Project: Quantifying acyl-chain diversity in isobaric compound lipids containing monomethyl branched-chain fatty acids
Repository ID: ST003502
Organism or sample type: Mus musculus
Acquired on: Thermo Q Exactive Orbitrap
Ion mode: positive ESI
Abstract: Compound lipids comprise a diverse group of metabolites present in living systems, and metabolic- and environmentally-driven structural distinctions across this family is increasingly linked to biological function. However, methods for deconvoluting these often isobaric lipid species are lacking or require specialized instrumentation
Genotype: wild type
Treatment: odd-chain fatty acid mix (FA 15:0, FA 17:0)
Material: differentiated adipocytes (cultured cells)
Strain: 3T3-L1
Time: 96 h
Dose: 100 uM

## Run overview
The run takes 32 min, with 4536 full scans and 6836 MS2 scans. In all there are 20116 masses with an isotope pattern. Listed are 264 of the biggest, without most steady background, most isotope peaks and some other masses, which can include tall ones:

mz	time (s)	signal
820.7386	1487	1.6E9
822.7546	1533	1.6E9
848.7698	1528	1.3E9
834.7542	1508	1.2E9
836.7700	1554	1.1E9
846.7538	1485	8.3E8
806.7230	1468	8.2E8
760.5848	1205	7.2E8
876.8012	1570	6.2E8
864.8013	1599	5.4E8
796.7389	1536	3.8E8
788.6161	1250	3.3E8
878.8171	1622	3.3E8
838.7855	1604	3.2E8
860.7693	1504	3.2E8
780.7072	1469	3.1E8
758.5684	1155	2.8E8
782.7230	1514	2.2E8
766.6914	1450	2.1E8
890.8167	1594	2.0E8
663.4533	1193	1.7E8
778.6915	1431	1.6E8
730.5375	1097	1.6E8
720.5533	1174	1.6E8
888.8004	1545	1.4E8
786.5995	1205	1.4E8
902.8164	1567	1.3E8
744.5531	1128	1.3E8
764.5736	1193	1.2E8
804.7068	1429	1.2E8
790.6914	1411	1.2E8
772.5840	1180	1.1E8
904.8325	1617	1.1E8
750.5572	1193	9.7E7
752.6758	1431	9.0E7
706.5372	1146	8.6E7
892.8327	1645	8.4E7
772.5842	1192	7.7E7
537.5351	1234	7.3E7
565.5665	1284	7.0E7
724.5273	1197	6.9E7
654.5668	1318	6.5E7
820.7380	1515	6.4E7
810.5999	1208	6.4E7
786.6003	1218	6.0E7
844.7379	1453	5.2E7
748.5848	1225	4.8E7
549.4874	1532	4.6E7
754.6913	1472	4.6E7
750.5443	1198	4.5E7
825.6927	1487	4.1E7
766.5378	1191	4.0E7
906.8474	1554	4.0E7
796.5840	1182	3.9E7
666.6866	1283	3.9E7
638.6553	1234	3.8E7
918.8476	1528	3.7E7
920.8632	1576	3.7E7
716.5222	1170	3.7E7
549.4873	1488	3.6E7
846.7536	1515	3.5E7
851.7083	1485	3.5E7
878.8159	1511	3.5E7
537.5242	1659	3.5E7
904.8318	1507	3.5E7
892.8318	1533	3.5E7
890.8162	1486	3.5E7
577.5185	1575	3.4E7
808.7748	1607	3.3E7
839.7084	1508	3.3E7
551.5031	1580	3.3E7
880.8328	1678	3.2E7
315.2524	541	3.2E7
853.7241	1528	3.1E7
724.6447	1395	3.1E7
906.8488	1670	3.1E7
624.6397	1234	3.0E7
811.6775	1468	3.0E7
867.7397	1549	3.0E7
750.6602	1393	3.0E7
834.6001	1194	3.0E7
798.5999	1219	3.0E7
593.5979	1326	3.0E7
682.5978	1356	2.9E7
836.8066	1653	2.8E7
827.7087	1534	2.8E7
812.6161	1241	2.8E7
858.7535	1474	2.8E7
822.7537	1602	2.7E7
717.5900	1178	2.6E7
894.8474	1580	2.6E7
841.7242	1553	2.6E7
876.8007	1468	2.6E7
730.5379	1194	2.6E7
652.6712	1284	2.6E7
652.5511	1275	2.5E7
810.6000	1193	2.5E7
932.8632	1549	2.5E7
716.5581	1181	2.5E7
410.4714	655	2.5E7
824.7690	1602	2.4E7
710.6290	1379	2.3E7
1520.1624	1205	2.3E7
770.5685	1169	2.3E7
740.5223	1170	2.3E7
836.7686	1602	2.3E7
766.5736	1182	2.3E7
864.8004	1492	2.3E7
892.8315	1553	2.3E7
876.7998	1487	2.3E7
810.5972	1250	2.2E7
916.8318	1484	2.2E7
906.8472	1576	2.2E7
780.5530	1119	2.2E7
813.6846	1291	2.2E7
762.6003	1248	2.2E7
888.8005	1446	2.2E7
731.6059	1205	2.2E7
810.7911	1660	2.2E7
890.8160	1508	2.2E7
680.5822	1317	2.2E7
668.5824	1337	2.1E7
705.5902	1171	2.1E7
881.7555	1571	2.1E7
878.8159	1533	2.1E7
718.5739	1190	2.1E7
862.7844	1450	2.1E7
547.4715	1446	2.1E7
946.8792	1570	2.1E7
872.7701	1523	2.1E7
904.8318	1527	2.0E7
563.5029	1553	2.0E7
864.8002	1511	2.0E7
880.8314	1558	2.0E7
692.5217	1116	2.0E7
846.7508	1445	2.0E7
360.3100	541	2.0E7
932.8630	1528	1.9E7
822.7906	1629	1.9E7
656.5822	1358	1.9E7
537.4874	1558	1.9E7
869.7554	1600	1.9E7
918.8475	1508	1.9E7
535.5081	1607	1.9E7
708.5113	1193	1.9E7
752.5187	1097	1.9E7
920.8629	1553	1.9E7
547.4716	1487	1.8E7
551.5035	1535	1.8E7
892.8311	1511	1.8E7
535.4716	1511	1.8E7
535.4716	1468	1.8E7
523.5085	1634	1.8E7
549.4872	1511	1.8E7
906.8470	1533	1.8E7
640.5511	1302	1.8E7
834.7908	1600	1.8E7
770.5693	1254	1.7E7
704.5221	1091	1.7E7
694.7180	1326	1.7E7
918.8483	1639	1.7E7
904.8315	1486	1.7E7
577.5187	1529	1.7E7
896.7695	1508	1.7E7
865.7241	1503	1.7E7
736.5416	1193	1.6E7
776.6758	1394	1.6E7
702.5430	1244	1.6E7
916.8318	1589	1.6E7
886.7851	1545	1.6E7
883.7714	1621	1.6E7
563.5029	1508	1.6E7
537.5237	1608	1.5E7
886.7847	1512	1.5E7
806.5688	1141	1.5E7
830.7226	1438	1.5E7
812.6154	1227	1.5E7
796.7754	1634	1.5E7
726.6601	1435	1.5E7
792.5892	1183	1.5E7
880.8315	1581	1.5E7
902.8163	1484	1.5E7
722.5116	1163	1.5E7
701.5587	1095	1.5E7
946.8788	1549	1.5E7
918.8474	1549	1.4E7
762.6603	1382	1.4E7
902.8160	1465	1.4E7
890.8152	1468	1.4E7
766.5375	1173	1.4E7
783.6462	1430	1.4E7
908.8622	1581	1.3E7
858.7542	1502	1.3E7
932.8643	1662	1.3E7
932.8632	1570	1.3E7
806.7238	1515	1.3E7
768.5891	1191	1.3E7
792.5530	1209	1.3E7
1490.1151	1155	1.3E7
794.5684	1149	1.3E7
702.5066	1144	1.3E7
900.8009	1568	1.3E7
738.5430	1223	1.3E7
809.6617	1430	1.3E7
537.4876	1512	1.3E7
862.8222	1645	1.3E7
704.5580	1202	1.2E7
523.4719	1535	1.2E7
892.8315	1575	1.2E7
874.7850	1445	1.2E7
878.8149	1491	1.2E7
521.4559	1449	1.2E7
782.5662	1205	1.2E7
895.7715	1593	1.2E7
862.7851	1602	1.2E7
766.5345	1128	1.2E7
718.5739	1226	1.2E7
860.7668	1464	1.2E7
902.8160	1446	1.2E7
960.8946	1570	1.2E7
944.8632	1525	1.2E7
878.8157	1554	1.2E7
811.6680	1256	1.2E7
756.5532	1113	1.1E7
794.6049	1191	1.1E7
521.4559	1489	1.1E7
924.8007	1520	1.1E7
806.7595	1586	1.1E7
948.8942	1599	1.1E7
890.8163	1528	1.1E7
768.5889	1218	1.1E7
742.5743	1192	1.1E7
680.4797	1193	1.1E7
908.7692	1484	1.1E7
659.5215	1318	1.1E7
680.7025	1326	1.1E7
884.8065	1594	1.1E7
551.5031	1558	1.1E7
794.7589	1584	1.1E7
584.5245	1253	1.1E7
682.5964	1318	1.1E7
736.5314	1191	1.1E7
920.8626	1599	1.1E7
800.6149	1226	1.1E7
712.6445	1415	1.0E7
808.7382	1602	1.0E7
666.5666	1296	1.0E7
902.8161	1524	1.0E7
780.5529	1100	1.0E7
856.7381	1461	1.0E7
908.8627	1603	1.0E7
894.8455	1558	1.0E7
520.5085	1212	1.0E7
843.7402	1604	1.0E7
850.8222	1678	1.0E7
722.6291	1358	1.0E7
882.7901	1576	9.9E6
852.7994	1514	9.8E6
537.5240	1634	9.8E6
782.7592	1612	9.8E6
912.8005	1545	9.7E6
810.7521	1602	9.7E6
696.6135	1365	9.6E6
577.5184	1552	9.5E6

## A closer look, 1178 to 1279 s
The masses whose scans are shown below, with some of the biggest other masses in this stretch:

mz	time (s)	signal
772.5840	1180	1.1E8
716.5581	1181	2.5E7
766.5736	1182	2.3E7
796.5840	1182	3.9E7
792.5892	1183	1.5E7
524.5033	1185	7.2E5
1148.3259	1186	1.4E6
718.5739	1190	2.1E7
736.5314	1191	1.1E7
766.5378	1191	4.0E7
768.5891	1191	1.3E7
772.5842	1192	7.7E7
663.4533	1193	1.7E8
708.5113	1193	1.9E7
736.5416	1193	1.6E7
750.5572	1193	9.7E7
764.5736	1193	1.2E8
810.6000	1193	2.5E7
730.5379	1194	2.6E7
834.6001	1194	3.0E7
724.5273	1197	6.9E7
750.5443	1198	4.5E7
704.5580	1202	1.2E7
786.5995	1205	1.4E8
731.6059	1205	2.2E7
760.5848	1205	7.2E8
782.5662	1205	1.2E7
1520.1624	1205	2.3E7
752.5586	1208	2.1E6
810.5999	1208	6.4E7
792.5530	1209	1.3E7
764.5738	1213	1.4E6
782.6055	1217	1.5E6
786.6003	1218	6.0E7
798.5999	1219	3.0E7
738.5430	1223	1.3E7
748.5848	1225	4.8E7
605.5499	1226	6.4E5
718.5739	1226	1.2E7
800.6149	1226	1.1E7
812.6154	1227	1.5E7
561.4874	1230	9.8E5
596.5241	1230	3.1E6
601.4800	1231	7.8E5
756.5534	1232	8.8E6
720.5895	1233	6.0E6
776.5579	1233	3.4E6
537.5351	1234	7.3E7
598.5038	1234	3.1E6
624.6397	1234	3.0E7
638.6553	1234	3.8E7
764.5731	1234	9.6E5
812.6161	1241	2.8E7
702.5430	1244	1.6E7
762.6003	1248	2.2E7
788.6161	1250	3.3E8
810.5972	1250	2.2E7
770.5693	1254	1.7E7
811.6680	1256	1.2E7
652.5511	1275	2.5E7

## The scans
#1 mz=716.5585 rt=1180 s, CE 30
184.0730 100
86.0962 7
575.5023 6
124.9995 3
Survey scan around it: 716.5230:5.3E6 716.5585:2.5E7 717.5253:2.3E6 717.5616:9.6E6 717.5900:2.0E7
Assigned product ions: 575.5023 C37H67O4+, 184.0730 C5H15NO4P+, 86.0962 C5H12N+. ether phosphatidylcholine; PC O-32:2; C40H78NO7P; [M+H]+.

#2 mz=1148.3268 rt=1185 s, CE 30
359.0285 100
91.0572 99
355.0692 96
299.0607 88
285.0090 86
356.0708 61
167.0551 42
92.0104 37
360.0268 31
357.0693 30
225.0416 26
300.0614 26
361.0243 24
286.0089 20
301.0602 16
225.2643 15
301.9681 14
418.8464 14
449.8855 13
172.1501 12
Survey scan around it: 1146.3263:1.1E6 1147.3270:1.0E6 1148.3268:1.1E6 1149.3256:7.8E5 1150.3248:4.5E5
Reads as siloxane background ion.

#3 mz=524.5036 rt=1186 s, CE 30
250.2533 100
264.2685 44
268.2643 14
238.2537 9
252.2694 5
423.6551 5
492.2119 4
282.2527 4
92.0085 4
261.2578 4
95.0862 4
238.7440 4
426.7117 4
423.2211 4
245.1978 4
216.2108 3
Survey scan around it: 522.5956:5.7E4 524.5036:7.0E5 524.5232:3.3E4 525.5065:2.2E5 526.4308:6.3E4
Tentative composition C33H66NO3+. Another ion of the same compound would help confirm this.

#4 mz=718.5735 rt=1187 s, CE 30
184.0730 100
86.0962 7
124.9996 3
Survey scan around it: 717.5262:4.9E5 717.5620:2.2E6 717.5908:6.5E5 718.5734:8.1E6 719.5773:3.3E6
[M+H]+ of PC O-32:1, C40H80NO7P (rule-based lipid annotation).

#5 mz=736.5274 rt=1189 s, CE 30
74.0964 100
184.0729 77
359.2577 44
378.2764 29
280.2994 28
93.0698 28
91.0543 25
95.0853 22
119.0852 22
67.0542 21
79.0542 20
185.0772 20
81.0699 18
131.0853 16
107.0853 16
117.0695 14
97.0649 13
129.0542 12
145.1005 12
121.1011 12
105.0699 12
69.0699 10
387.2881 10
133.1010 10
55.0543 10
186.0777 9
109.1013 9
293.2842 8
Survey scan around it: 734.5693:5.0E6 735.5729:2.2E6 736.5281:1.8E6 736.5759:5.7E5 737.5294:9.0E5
Fragments: 184.0729 C5H15NO4P+, 74.0964 C4H12N+. Lipid: PC O-34:6 (C42H74NO7P, [M+H]+).

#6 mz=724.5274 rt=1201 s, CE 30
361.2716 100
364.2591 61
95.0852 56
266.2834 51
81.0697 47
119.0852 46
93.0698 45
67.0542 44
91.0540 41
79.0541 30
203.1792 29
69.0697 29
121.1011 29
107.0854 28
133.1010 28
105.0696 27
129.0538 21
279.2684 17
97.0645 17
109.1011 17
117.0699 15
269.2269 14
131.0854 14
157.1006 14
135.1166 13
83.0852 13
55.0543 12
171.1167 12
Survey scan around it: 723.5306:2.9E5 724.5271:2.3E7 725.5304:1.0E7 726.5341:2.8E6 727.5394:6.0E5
Assigned product ions: 364.2591 C18H39NO4P+, 95.0852 C7H11+. The ion is C41H75NO7P+. Likely class: Glycerophospholipids.

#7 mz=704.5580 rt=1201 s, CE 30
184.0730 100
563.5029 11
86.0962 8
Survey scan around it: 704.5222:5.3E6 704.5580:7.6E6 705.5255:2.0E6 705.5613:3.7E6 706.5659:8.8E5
Peaks explained: 563.5029 C36H67O4+, 184.0730 C5H15NO4P+. [M+H]+ of PC O-31:1, C39H78NO7P (rule-based lipid annotation).

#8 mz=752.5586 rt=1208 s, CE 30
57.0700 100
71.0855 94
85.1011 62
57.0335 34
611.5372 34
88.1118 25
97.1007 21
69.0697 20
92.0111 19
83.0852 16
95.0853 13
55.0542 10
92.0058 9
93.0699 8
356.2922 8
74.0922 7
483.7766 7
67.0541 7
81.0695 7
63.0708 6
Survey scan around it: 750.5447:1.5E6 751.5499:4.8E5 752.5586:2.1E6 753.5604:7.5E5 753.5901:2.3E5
Neutral losses: C2H8NO4P to 611.5372. Fragment formulas: 611.5372 C41H71O3+, 88.1118 C5H14N+, 85.1011 C6H13+, 71.0855 C5H11+, 57.0700 C4H9+, 57.0335 C3H5O+. Likely the lipid PE O-38:5 (C43H78NO7P, [M+H]+).

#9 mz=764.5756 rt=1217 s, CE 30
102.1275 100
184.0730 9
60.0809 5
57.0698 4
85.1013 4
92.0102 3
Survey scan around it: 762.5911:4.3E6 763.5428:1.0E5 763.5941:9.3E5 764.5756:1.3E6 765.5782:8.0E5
Fragments with one fitting formula: 102.1275 C6H16N+, 60.0809 C3H10N+. Formula: undetermined. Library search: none.

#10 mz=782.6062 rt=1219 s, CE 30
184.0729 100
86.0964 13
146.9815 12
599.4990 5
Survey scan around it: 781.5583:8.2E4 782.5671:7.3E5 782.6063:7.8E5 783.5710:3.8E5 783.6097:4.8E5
Fragment formulas: 184.0729 C5H15NO4P+, 86.0964 C5H12N+. Tentative composition C45H85NO7P+.

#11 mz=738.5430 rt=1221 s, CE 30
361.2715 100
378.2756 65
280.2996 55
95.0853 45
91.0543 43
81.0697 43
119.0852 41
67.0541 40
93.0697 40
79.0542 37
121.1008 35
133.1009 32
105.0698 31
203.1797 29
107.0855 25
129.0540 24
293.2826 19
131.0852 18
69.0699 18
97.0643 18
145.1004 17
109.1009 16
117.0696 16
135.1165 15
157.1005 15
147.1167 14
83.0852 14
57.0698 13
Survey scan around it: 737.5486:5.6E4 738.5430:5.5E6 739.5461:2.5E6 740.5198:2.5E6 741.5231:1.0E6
Peaks explained: 378.2756 C19H41NO4P+, 280.2996 C19H38N+, 119.0852 C9H11+, 95.0853 C7H11+, 91.0543 C7H7+, 81.0697 C6H9+. The ion is C42H77NO7P+. Likely class: Glycerophospholipids.

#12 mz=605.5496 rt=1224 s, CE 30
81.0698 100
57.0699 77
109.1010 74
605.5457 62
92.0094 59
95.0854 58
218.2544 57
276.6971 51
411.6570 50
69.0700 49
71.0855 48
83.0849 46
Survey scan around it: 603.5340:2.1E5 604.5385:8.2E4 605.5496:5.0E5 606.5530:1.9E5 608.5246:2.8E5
Assigned ions: 109.1010 C8H13+, 95.0854 C7H11+, 81.0698 C6H9+, 71.0855 C5H11+, 69.0700 C5H9+, 57.0699 C4H9+. C39H73O4+; most likely C39H74O5 as [M+H-H2O]+. No structure assigned.

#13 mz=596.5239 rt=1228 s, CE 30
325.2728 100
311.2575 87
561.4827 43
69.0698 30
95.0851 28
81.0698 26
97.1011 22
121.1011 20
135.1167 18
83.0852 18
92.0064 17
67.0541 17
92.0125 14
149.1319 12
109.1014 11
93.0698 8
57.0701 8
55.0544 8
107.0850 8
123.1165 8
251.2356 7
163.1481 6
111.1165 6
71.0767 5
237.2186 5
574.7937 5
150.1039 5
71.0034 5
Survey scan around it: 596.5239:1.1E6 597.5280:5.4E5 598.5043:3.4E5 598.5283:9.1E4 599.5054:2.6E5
Peaks explained: 325.2728 C20H37O3+, 311.2575 C19H35O3+, 69.0698 C5H9+. C36H70NO5+; most likely C36H66O5 as [M+NH4]+. No structure assigned. Likely class: Glycerolipids.

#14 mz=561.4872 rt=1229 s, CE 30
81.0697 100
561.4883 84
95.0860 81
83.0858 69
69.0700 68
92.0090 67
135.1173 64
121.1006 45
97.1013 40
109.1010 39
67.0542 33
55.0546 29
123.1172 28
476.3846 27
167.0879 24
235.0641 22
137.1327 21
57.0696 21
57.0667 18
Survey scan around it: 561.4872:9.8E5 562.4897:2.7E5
Peaks explained: 95.0860 C7H11+, 83.0858 C6H11+, 81.0697 C6H9+, 69.0700 C5H9+. Tentative composition C36H65O4+.

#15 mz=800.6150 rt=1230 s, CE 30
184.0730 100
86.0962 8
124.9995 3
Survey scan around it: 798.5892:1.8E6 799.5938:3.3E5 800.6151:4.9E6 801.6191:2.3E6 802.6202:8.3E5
Fragments: 184.0730 C5H15NO4P+, 86.0962 C5H12N+. C45H87NO8P+; most likely C45H86NO8P as [M+H]+. No structure assigned. Likely class: Glycerophospholipids.

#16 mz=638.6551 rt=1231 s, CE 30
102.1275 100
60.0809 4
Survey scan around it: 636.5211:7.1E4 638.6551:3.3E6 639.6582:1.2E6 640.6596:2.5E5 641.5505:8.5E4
Tentative formulas, best first: C40H84N3O2+ 0.66. If C40H84N3O2+: fragments: 102.1275 C6H16N+, 60.0809 C3H10N+. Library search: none.

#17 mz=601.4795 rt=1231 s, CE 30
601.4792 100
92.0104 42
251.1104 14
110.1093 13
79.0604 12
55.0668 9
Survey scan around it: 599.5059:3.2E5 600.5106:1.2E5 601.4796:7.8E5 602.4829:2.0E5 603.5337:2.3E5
Comes out with scan 13, and the two masses fit one molecule, C36H66O5, as [M+NH4]+ there and [M+Na]+ here. The ion is then C36H66NaO5+.

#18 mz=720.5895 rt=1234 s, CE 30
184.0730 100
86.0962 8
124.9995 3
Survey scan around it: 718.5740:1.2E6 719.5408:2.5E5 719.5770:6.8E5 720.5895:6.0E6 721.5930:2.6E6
Assigned ions: 184.0730 C5H15NO4P+, 86.0962 C5H12N+. The ion is C40H83NO7P+. Likely class: Glycerophospholipids.

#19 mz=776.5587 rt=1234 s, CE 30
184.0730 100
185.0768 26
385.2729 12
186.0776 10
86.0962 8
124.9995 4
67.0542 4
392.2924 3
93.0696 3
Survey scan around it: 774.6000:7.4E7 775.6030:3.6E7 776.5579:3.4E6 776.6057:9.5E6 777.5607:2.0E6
Fragments: 385.2729 C25H37O3+, 184.0730 C5H15NO4P+, 86.0962 C5H12N+. Tentative composition C45H79NO7P+.

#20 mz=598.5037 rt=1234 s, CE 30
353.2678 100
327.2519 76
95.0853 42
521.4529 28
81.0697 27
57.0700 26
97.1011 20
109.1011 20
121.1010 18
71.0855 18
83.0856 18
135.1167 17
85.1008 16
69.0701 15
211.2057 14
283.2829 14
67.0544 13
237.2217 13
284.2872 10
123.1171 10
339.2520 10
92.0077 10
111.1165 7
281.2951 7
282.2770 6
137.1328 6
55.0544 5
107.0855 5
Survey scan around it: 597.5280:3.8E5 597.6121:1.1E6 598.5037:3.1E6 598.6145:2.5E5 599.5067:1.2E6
Assigned product ions: 353.2678 C21H37O4+, 327.2519 C19H35O4+, 97.1011 C7H13+, 95.0853 C7H11+, 81.0697 C6H9+, 57.0700 C4H9+. C35H68NO6+; most likely C35H64O6 as [M+NH4]+. No structure assigned. Likely class: Glycerolipids.

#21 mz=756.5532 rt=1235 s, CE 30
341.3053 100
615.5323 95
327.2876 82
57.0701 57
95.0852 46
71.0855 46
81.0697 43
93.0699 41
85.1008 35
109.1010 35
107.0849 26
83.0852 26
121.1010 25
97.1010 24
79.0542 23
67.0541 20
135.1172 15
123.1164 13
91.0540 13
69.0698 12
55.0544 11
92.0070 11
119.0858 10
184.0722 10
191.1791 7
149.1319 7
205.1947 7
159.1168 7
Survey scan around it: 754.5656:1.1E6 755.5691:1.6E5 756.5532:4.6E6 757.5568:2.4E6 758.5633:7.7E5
Peaks explained: 615.5323 C40H71O4+, 341.3053 C21H41O3+, 327.2876 C20H39O3+. The ion is C42H79NO8P+. Likely class: Glycerophospholipids.

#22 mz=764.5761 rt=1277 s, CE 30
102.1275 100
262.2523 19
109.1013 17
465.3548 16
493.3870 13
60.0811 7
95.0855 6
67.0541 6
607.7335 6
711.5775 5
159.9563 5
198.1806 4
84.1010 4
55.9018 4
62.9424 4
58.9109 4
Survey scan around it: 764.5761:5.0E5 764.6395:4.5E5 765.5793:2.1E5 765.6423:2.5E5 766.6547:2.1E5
Fragments with one fitting formula: 109.1013 C8H13+, 102.1275 C6H16N+, 95.0855 C7H11+, 67.0541 C5H7+, 60.0811 C3H10N+. Formula: undetermined. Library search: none.

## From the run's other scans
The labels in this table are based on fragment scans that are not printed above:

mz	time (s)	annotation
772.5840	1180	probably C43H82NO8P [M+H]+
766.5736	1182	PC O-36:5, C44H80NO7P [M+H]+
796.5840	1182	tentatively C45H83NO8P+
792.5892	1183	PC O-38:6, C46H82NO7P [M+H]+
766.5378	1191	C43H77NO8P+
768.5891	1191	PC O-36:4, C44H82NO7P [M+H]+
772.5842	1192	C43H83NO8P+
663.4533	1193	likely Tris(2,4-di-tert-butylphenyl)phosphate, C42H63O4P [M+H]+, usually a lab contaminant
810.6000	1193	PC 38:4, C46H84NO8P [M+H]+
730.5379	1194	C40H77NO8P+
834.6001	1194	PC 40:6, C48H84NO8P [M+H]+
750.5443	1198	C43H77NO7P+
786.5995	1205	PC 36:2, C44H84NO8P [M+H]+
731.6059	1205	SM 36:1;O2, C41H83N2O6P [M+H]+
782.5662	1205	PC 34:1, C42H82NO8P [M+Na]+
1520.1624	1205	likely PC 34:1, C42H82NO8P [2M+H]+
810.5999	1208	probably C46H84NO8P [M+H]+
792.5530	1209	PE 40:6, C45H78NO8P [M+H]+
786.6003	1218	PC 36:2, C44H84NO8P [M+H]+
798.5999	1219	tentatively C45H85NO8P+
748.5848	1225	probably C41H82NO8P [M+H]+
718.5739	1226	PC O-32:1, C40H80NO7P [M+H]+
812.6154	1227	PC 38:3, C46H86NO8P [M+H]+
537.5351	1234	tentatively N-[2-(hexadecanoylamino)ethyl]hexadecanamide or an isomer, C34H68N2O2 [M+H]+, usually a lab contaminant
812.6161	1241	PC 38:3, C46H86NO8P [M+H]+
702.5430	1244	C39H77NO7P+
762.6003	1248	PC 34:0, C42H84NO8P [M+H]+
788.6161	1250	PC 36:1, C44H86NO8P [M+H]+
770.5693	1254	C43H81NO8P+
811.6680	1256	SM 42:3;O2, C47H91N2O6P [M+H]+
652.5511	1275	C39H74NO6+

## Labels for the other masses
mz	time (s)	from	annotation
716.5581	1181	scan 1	PC O-32:2, C40H78NO7P [M+H]+
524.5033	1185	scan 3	tentatively C33H66NO3+
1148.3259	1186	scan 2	probably a siloxane background ion
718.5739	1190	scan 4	PC O-32:1, C40H80NO7P [M+H]+
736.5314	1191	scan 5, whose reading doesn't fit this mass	unknown
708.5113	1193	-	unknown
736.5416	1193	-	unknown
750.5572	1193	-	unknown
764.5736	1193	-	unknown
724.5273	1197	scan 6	C41H75NO7P+
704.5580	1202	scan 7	PC O-31:1, C39H78NO7P [M+H]+
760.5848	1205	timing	probably [M+H]+ of the molecule that gives 782.5662 (PC 34:1)
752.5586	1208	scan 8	likely PE O-38:5, C43H78NO7P [M+H]+
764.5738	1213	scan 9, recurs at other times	unknown (perhaps background, or a peak's tail)
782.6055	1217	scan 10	tentatively C45H85NO7P+
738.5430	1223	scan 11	C42H77NO7P+
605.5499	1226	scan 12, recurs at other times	probably C39H74O5 [M+H-H2O]+ (perhaps background, or a peak's tail)
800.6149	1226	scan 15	probably C45H86NO8P [M+H]+
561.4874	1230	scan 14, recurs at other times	tentatively C36H65O4+ (perhaps background, or a peak's tail)
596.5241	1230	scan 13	probably C36H66O5 [M+NH4]+
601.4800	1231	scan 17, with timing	probably [M+Na]+ of the molecule that gives 596.5241 (C36H66O5)
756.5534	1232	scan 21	C42H79NO8P+
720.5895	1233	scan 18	C40H83NO7P+
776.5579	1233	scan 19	tentatively C45H79NO7P+
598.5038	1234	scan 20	probably C35H64O6 [M+NH4]+
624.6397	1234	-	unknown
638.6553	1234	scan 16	unknown
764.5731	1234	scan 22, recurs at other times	unknown (perhaps background, or a peak's tail)
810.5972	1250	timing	probably [M+Na]+ of the molecule that gives 788.6161 (PC 36:1)

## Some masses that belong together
- At 1205 s, 2 masses probably come from one molecule, PC 34:1 (C42H82NO8P): 782.5662 [M+Na]+ and 760.5848 [M+H]+.
- At 1230 s, 2 masses probably come from one molecule, C36H66O5: 596.5241 [M+NH4]+ and 601.4800 [M+Na]+.
- At 1250 s, 2 masses probably come from one molecule, PC 36:1 (C44H86NO8P): 788.6161 [M+H]+ and 810.5972 [M+Na]+.